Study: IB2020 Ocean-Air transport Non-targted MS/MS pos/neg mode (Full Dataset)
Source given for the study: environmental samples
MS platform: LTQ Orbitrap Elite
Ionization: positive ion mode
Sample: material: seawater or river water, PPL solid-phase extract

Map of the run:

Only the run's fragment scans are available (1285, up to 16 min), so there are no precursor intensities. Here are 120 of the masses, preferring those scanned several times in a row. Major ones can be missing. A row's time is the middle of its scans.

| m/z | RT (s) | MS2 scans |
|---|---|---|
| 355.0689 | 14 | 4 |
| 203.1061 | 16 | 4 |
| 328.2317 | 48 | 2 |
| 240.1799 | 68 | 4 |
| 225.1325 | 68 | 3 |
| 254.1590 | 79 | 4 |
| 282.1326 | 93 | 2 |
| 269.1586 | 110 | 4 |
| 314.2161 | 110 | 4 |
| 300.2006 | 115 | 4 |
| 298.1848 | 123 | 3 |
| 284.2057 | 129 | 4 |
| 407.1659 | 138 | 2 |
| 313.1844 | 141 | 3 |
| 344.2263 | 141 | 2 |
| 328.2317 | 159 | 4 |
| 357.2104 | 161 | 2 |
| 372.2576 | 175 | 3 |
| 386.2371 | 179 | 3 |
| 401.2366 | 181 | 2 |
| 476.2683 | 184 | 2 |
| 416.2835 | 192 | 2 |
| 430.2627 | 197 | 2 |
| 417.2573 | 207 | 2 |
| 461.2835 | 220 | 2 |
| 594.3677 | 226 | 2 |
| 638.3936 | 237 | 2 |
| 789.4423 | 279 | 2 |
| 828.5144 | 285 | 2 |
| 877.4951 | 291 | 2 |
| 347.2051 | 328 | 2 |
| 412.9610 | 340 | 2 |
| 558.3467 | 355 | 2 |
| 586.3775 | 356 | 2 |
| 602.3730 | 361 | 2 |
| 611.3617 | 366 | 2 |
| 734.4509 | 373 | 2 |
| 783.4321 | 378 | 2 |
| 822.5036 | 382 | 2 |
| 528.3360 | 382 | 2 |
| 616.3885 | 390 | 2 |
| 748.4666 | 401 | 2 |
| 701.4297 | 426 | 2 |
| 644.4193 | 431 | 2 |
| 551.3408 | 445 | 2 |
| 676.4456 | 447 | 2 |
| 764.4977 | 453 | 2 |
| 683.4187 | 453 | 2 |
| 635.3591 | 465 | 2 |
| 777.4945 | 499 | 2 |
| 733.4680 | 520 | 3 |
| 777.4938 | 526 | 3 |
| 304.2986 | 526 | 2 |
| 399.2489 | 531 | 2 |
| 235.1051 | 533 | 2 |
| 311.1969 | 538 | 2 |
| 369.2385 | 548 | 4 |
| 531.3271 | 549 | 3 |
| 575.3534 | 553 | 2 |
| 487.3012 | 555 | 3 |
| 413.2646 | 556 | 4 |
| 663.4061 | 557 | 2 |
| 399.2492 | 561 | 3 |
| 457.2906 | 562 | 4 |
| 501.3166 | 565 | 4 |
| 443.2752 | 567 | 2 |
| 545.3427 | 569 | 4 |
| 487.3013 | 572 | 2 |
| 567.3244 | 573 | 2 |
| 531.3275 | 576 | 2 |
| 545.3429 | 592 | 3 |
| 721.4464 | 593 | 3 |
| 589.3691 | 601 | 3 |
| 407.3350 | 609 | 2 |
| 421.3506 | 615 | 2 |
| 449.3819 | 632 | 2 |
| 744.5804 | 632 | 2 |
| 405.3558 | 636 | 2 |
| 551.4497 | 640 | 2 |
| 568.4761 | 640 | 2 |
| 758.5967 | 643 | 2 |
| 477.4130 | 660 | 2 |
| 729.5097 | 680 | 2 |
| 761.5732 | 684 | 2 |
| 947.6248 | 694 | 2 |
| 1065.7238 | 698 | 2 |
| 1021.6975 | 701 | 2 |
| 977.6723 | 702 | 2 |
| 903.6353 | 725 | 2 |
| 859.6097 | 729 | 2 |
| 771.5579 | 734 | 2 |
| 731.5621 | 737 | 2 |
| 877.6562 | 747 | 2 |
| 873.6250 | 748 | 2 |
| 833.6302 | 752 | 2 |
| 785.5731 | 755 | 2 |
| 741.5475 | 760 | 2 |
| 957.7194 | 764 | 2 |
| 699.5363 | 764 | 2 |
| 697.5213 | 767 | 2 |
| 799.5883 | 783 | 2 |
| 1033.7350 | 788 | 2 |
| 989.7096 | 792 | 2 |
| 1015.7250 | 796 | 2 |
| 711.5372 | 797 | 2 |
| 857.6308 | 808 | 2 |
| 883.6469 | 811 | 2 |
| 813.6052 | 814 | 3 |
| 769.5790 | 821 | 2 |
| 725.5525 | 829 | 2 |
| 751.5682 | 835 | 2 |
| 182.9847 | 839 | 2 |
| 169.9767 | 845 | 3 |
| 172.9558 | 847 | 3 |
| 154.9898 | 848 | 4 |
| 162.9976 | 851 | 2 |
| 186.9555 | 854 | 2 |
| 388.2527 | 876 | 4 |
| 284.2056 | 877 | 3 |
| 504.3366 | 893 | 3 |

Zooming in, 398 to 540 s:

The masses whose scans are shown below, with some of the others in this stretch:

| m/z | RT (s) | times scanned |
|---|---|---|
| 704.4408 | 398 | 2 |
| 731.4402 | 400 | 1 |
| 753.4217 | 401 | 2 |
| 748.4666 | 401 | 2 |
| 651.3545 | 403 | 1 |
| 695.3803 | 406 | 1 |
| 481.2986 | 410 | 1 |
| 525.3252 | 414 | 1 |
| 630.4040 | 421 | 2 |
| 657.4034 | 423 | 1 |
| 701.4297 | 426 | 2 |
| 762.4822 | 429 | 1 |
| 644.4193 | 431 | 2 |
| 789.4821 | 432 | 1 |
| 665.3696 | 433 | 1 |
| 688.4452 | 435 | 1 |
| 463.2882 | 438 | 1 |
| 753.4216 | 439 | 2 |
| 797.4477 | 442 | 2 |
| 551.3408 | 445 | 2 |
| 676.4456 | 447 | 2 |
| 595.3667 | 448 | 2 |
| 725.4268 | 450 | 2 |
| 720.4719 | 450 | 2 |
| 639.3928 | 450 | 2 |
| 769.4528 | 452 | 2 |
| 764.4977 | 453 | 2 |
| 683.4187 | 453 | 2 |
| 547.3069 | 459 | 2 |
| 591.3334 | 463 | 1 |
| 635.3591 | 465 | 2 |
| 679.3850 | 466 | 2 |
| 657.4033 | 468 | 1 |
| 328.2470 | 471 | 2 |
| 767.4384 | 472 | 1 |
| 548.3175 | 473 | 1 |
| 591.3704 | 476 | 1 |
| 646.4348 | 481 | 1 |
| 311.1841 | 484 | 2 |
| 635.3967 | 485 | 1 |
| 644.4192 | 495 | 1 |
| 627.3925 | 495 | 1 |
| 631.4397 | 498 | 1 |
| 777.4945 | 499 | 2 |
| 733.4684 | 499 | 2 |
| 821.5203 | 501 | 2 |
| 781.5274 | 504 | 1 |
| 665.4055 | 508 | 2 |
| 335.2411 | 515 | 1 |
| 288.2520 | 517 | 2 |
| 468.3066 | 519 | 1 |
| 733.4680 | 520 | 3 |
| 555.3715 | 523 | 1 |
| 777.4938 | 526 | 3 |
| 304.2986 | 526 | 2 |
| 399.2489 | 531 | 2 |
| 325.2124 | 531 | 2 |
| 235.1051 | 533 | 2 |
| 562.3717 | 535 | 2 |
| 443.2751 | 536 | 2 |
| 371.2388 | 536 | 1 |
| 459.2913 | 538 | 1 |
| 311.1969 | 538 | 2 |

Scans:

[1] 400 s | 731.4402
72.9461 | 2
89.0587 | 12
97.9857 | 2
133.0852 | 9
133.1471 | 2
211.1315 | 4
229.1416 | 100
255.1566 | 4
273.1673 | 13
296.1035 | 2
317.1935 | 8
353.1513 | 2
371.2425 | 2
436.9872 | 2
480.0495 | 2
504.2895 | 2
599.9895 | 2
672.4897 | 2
Ion formula C34H67O16+; adduct and structure open. Another ion of the same compound would help confirm this. (p = 0.94).
Peak assignments: 317.1935 C16H29O6+; 273.1673 C14H25O5+; 255.1566 C14H23O4+; 229.1416 C12H21O4+; 89.0587 C4H9O2+

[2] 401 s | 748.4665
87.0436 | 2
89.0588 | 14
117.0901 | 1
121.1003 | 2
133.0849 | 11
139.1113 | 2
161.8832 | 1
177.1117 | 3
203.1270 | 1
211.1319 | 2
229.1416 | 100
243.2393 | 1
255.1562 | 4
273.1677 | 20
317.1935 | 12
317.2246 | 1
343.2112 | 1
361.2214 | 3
Ion C34H70NO16+, likely [M+NH4]+ of C34H66O16; structure open. (p = 0.94).
Peak assignments: 317.1935 C16H29O6+; 273.1677 C14H25O5+; 229.1416 C12H21O4+; 89.0588 C4H9O2+
Ranked candidates for C34H66O16 [M+NH4]+: O=C(O)CCCCCCCCC(=O)OCCOCCOCCOCCOCCOCCOCCOCCOCCOCCOCCOCCO (in silico), p=0.09; O=C(CCCCCCCCC(=O)OCCOCCOCCOCCOCCOCCO)OCCOCCOCCOCCOCCOCCO (in silico), p=0.07; none of these, p=0.84

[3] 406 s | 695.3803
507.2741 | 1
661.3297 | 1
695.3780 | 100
Ion C31H60NaO15+, likely [M+Na]+ of C31H60O15; structure open. Another ion of the same compound would help confirm this. (p = 0.92).
Peak assignments: 695.3780 C31H60NaO15+ (precursor); 507.2741 C22H44NaO11+

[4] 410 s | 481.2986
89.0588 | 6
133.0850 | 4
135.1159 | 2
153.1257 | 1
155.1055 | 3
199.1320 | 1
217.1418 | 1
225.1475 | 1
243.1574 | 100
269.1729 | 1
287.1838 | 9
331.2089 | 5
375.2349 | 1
Tentative composition C23H45O10+. Another ion of the same compound would help confirm this. (p = 0.73).
Peak assignments: 331.2089 C17H31O6+; 287.1838 C15H27O5+; 243.1574 C13H23O4+; 89.0588 C4H9O2+

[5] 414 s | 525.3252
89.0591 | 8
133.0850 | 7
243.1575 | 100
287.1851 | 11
Tentative composition C25H49O11+. (p = 0.50).
Peak assignments: 243.1575 C13H23O4+; 89.0591 C4H9O2+

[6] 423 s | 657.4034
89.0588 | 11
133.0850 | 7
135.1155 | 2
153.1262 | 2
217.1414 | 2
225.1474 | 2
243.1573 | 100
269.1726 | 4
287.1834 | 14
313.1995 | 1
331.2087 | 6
Ion formula C31H61O14+; adduct and structure open. Another ion of the same compound would help confirm this. (p = 0.94).
Peak assignments: 331.2087 C17H31O6+; 287.1834 C15H27O5+; 243.1573 C13H23O4+; 89.0588 C4H9O2+

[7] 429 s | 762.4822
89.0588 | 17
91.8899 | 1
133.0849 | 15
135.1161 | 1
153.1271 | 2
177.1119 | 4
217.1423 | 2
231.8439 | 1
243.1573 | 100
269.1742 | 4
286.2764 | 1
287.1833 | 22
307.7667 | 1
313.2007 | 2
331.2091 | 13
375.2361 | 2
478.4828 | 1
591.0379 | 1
Ion C35H72NO16+, likely [M+NH4]+ of C35H68O16; structure open. (p = 0.94).
Peak assignments: 331.2091 C17H31O6+; 287.1833 C15H27O5+; 243.1573 C13H23O4+; 89.0588 C4H9O2+
Ranked candidates for C35H68O16 [M+NH4]+: O=C(O)CCCCCCCCCC(=O)OCCOCCOCCOCCOCCOCCOCCOCCOCCOCCOCCOCCO (in silico), p=0.19; none of these, p=0.81

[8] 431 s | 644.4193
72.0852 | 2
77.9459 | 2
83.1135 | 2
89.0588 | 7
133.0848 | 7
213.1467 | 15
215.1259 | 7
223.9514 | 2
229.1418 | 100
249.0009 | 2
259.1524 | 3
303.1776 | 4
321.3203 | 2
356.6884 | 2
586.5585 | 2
Ion C30H62NO13+, likely [M+NH4]+ of C30H58O13; structure open. (p = 0.94).
Peak assignments: 229.1418 C12H21O4+; 215.1259 C11H19O4+; 213.1467 C12H21O3+; 89.0588 C4H9O2+

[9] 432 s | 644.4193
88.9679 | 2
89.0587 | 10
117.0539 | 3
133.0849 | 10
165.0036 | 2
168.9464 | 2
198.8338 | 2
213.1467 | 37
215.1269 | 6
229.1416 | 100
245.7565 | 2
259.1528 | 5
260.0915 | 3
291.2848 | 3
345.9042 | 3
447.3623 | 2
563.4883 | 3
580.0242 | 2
Ion C30H62NO13+, likely [M+NH4]+ of C30H58O13; structure open. (p = 0.93).
Peak assignments: 259.1528 C13H23O5+; 229.1416 C12H21O4+; 215.1269 C11H19O4+; 213.1467 C12H21O3+; 89.0587 C4H9O2+

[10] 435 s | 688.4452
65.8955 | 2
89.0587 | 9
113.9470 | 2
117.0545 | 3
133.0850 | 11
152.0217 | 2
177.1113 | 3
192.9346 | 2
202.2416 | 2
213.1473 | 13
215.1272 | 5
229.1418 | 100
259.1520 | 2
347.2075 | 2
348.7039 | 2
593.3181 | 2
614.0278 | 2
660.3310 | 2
Ion C32H66NO14+, likely [M+NH4]+ of C32H62O14; structure open. (p = 0.93).
Peak assignments: 229.1418 C12H21O4+; 213.1473 C12H21O3+; 89.0587 C4H9O2+

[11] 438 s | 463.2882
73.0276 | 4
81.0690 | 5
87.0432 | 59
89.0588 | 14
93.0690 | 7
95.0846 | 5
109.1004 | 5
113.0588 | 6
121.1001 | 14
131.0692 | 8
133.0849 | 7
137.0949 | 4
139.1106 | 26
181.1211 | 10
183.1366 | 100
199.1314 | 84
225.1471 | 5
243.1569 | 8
Formula candidates: C23H43O9+, score 0.84. Top candidate: [M+H]+ of C23H42O9. If C23H43O9+: assigned ions: 243.1569 C13H23O4+, 225.1471 C13H21O3+, 199.1314 C11H19O3+, 183.1366 C11H19O2+, 181.1211 C11H17O2+, 139.1106 C9H15O+, 137.0949 C9H13O+, 131.0692 C6H11O3+, 121.1001 C9H13+, 113.0588 C6H9O2+, 109.1004 C8H13+, 95.0846 C7H11+, 93.0690 C7H9+, 89.0588 C4H9O2+, 87.0432 C4H7O2+, 81.0690 C6H9+, 73.0276 C3H5O2+. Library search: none.

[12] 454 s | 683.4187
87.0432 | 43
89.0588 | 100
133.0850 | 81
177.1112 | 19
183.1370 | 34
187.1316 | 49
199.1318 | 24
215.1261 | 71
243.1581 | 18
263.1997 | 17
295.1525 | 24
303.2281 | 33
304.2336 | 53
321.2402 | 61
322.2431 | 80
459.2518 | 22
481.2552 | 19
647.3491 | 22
Tentative composition C33H63O14+. (p = 0.65).
Peak assignments: 321.2402 C20H33O3+; 295.1525 C16H23O5+; 243.1581 C13H23O4+; 215.1261 C11H19O4+; 199.1318 C11H19O3+; 187.1316 C10H19O3+; 183.1370 C11H19O2+; 177.1112 C8H17O4+; 89.0588 C4H9O2+; 87.0432 C4H7O2+

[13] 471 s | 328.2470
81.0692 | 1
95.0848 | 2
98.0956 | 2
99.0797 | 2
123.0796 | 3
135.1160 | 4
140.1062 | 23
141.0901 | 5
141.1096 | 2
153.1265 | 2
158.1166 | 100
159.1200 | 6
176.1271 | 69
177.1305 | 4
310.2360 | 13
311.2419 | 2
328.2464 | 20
[M+H]+ of C18H33NO4; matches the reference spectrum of CC(C)CC1NC(=O)CCCCCCCC(C)OC(=O)CC1O. Isomers are not excluded.
Peak assignments: 328.2464 C18H34NO4+ (precursor); 310.2360 C18H32NO3+ (H2O lost); 176.1271 C8H18NO3+; 158.1166 C8H16NO2+; 140.1062 C8H14NO+; 135.1160 C10H15+; 123.0796 C8H11O+

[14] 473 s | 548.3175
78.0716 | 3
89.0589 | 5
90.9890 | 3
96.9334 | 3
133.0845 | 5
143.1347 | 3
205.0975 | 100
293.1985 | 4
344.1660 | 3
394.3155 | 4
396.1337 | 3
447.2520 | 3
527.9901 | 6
Low-mass fragments fit 89.0589 C4H9O2+. No formula scored well. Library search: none.

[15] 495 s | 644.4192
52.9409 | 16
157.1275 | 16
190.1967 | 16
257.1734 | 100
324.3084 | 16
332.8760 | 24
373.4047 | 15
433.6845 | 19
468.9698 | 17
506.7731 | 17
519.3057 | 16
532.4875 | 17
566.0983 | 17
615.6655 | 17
Ion formula C30H62NO13+; adduct and structure open. This scan alone may not settle the call.

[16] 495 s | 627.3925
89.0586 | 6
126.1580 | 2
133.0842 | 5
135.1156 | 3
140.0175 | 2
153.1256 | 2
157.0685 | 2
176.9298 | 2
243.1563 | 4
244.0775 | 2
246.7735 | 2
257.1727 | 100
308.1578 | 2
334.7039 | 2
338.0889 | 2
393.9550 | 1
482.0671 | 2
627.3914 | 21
Tentative composition C30H59O13+. Another ion of the same compound would help confirm this. (p = 0.68).
Peak assignments: 627.3914 C30H59O13+ (precursor); 257.1727 C14H25O4+; 243.1563 C13H23O4+; 89.0586 C4H9O2+

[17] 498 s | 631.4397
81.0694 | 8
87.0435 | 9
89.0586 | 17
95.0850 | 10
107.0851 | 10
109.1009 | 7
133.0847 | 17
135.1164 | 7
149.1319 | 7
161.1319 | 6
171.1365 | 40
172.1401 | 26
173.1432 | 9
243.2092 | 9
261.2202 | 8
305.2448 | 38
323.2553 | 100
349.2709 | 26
Low-mass fragments fit 171.1365 C10H19O2+, 149.1319 C11H17+, 109.1009 C8H13+, 107.0851 C8H11+, 95.0850 C7H11+, 89.0586 C4H9O2+, 87.0435 C4H7O2+, 81.0694 C6H9+. No formula scored well. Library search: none.

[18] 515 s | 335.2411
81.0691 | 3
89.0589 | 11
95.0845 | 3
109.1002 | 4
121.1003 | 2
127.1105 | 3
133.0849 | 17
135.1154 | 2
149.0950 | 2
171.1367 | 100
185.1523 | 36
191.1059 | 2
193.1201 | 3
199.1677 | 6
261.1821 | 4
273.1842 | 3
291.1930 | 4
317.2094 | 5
Ion C17H35O6+, likely [M+H]+ of C17H34O6; structure open. (p = 0.84).
Peak assignments: 199.1677 C12H23O2+; 185.1523 C11H21O2+; 171.1367 C10H19O2+; 89.0589 C4H9O2+
Ranked candidates for C17H34O6 [M+H]+: 2-[2-[2-(2-methoxyethoxy)ethoxy]ethoxy]ethyl octanoate, CCCCCCCC(=O)OCCOCCOCCOCCOC, p=0.15; 2-[2-[2-(2-hydroxyethoxy)ethoxy]ethoxy]ethyl nonanoate, CCCCCCCCC(=O)OCCOCCOCCOCCO, p=0.05; none of these, p=0.80

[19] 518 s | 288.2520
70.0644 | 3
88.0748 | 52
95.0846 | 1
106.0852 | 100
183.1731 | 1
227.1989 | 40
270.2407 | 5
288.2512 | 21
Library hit: Lauryl diethanolamide; C16H33NO3; [M+H]+; N(CCO)(CCO)C(=O)CCCCCCCCCCC. Chain isomers are possible.
Peak assignments: 288.2512 C16H34NO3+ (precursor); 270.2407 C16H32NO2+ (H2O lost); 227.1989 C14H27O2+ (C2H7NO lost); 106.0852 C4H12NO2+; 88.0748 C4H10NO+; 70.0644 C4H8N+

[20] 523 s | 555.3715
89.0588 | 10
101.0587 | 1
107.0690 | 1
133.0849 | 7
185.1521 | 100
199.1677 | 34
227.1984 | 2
Ion formula C27H55O11+; adduct and structure open. (p = 0.99). Class: Fatty Acyls.
Peak assignments: 199.1677 C12H23O2+; 185.1521 C11H21O2+; 89.0588 C4H9O2+

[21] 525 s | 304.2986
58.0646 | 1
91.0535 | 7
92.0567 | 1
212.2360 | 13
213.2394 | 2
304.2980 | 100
Benzododecinium, CCCCCCCCCCCC[N+](C)(C)Cc1ccccc1 or a close isomer (C21H38N, [M]+). (p = 0.97). Class: Benzene and substituted derivatives.
Peak assignments: 304.2980 C21H38N+ (precursor); 212.2360 C14H30N+ (C7H8 lost); 91.0535 C7H7+; 58.0646 C3H8N+

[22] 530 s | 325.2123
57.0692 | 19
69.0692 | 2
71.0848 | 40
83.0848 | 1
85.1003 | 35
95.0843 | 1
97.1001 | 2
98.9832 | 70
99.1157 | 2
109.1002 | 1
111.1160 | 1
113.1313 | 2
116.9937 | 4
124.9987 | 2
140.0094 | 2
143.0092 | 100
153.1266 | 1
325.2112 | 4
Ion C15H34O5P+, likely [M+H]+ of C15H33O5P; structure open. (p = 0.97). Class: Organic phosphoric acids and derivatives.
Peak assignments: 325.2112 C15H34O5P+ (precursor); 143.0092 C2H8O5P+; 98.9832 H4O4P+; 85.1003 C6H13+; 71.0848 C5H11+; 57.0692 C4H9+
Ranked candidates for C15H33O5P [M+H]+: 2-hydroxyethyl tridecyl hydrogen phosphate, CCCCCCCCCCCCCOP(=O)(O)OCCO, p=0.19; 2-tridecoxyethyl dihydrogen phosphate, CCCCCCCCCCCCCOCCOP(=O)(O)O, p=0.06; none of these, p=0.75

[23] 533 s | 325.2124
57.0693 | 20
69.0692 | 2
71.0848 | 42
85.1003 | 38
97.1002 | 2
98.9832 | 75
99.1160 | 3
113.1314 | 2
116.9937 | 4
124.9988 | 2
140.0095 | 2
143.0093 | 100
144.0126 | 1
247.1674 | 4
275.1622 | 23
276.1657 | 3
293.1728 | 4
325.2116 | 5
Ion C15H34O5P+, likely [M+H]+ of C15H33O5P; structure open. (p = 0.96). Class: Organic phosphoric acids and derivatives.
Peak assignments: 325.2116 C15H34O5P+ (precursor); 143.0093 C2H8O5P+; 98.9832 H4O4P+; 85.1003 C6H13+; 71.0848 C5H11+; 57.0693 C4H9+
Ranked candidates for C15H33O5P [M+H]+: 2-hydroxyethyl tridecyl hydrogen phosphate, CCCCCCCCCCCCCOP(=O)(O)OCCO, p=0.19; 2-tridecoxyethyl dihydrogen phosphate, CCCCCCCCCCCCCOCCOP(=O)(O)O, p=0.06; none of these, p=0.75

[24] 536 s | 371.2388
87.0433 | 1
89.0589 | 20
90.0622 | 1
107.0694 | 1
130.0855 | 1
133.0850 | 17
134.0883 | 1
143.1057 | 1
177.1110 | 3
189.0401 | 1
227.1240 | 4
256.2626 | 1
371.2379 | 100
Tentative composition C18H36NaO6+. (p = 0.51).
Peak assignments: 371.2379 C18H36NaO6+ (precursor); 227.1240 C10H20NaO4+; 177.1110 C8H17O4+; 143.1057 C8H15O2+; 107.0694 C4H11O3+; 89.0589 C4H9O2+
Ranked candidates for C18H36O6 [M+Na]+: Lauryl glucoside, CCCCCCCCCCCCOC1OC(CO)C(O)C(O)C1O, p=0.17; none of these, p=0.83

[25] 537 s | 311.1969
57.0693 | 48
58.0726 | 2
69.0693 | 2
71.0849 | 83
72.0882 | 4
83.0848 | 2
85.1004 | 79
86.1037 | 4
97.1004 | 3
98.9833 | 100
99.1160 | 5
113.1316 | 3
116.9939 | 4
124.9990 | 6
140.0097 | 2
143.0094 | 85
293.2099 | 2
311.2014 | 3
Ion C14H32O5P+, likely [M+H]+ of C14H31O5P; structure open. (p = 0.92). Class: Organic phosphoric acids and derivatives.
Peak assignments: 143.0094 C2H8O5P+; 124.9990 C2H6O4P+; 99.1160 C7H15+; 98.9833 H4O4P+; 85.1004 C6H13+; 71.0849 C5H11+; 57.0693 C4H9+

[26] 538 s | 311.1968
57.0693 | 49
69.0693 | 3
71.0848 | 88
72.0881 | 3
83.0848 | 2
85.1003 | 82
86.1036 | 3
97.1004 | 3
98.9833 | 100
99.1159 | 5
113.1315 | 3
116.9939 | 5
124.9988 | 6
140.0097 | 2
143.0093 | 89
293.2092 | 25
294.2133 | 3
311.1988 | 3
Ion C14H32O5P+, likely [M+H]+ of C14H31O5P; structure open. (p = 0.92). Class: Organic phosphoric acids and derivatives.
Peak assignments: 311.1988 C14H32O5P+ (precursor); 143.0093 C2H8O5P+; 124.9988 C2H6O4P+; 99.1159 C7H15+; 98.9833 H4O4P+; 85.1003 C6H13+; 71.0848 C5H11+; 57.0693 C4H9+

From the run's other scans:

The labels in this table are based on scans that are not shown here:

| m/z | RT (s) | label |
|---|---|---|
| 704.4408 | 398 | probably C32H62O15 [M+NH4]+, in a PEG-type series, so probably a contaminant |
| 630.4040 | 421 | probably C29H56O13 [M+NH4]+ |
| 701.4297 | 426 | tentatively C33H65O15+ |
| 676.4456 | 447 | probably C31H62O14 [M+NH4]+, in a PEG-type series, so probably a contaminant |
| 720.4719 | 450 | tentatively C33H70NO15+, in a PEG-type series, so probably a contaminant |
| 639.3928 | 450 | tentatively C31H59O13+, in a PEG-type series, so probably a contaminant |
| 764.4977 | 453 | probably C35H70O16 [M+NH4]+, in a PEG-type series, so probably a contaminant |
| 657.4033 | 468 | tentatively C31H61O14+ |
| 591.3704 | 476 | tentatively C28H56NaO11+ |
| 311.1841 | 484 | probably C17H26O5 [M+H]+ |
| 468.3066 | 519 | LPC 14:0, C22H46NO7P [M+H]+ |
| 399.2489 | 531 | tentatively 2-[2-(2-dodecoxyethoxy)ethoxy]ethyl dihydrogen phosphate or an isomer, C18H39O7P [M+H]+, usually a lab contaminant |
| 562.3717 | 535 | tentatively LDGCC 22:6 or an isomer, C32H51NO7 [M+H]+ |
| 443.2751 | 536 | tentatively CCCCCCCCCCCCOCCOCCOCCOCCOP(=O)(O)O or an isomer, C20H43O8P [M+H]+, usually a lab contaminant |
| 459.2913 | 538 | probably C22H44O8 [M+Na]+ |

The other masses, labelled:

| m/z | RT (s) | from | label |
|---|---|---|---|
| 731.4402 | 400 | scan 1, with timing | probably [M+H]+ of the molecule that gives 748.4666 (C34H66O16), in a PEG-type series, so probably a contaminant |
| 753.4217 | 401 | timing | probably [M+Na]+ of the molecule that gives 748.4666 (C34H66O16), in a PEG-type series, so probably a contaminant |
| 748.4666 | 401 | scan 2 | probably C34H66O16 [M+NH4]+, in a PEG-type series, so probably a contaminant |
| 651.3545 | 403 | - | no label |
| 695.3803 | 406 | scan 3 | probably C31H60O15 [M+Na]+ |
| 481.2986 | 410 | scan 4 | tentatively C23H45O10+ |
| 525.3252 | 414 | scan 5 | tentatively C25H49O11+ |
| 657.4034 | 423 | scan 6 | probably C31H61O14+ |
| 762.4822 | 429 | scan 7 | probably C35H68O16 [M+NH4]+ |
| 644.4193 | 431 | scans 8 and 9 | probably C30H58O13 [M+NH4]+ |
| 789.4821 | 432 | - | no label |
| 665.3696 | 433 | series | probably a PEG-type polymer or detergent, one of a series with steps of C2H4O |
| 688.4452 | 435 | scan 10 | probably C32H62O14 [M+NH4]+ |
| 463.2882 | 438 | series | probably a PEG-type polymer or detergent, one of a series with steps of C2H4O |
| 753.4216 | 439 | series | probably a PEG-type polymer or detergent, one of a series with steps of C2H4O |
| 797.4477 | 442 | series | probably a PEG-type polymer or detergent, one of a series with steps of C2H4O |
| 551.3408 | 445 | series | probably a PEG-type polymer or detergent, one of a series with steps of C2H4O |
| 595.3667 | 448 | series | probably a PEG-type polymer or detergent, one of a series with steps of C2H4O |
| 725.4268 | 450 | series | probably a PEG-type polymer or detergent, one of a series with steps of C2H4O |
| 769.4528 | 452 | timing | probably [M+Na]+ of the molecule that gives 764.4977 (C35H70O16), in a PEG-type series, so probably a contaminant |
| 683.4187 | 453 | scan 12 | tentatively C33H63O14+, in a PEG-type series, so probably a contaminant |
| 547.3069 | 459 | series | probably a PEG-type polymer or detergent, one of a series with steps of C2H4O |
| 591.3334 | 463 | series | probably a PEG-type polymer or detergent, one of a series with steps of C2H4O |
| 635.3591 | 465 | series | probably a PEG-type polymer or detergent, one of a series with steps of C2H4O |
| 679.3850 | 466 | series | probably a PEG-type polymer or detergent, one of a series with steps of C2H4O |
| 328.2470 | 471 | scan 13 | putatively CC(C)CC1NC(=O)CCCCCCCC(C)OC(=O)CC1O, C18H33NO4 [M+H]+ |
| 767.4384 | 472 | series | probably a PEG-type polymer or detergent, one of a series with steps of C2H4O |
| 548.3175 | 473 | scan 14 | no label |
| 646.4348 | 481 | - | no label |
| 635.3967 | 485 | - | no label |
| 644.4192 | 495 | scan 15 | probably C30H62NO13+ |
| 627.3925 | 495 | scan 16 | tentatively C30H59O13+ |
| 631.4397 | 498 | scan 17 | no label |
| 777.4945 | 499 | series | probably a PEG-type polymer or detergent, one of a series with steps of C2H4O |
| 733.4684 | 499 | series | probably a PEG-type polymer or detergent, one of a series with steps of C2H4O |
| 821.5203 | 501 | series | probably a PEG-type polymer or detergent, one of a series with steps of C2H4O |
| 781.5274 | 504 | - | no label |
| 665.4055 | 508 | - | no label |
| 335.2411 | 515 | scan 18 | probably C17H34O6 [M+H]+ |
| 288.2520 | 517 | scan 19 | putatively Lauryl diethanolamide or an isomer, C16H33NO3 [M+H]+, usually a lab contaminant |
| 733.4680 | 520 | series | probably a PEG-type polymer or detergent, one of a series with steps of C2H4O |
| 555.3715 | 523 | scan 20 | C27H55O11+ |
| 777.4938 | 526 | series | probably a PEG-type polymer or detergent, one of a series with steps of C2H4O |
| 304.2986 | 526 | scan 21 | Benzododecinium or an isomer, C21H38N [M]+, usually a lab contaminant |
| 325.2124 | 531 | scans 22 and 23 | probably C15H33O5P [M+H]+, in a PEG-type series, so probably a contaminant |
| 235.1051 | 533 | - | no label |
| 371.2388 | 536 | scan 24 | tentatively C18H36NaO6+ |
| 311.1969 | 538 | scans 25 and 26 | probably C14H31O5P [M+H]+, in a PEG-type series, so probably a contaminant |

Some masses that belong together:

- At 401 s, 3 masses probably come from one molecule, C34H66O16, in a PEG-type series, so probably a contaminant: 748.4666 [M+NH4]+, 731.4402 [M+H]+ and 753.4217 [M+Na]+.
- At 453 s, 2 masses probably come from one molecule, C35H70O16, in a PEG-type series, so probably a contaminant: 764.4977 [M+NH4]+ and 769.4528 [M+Na]+.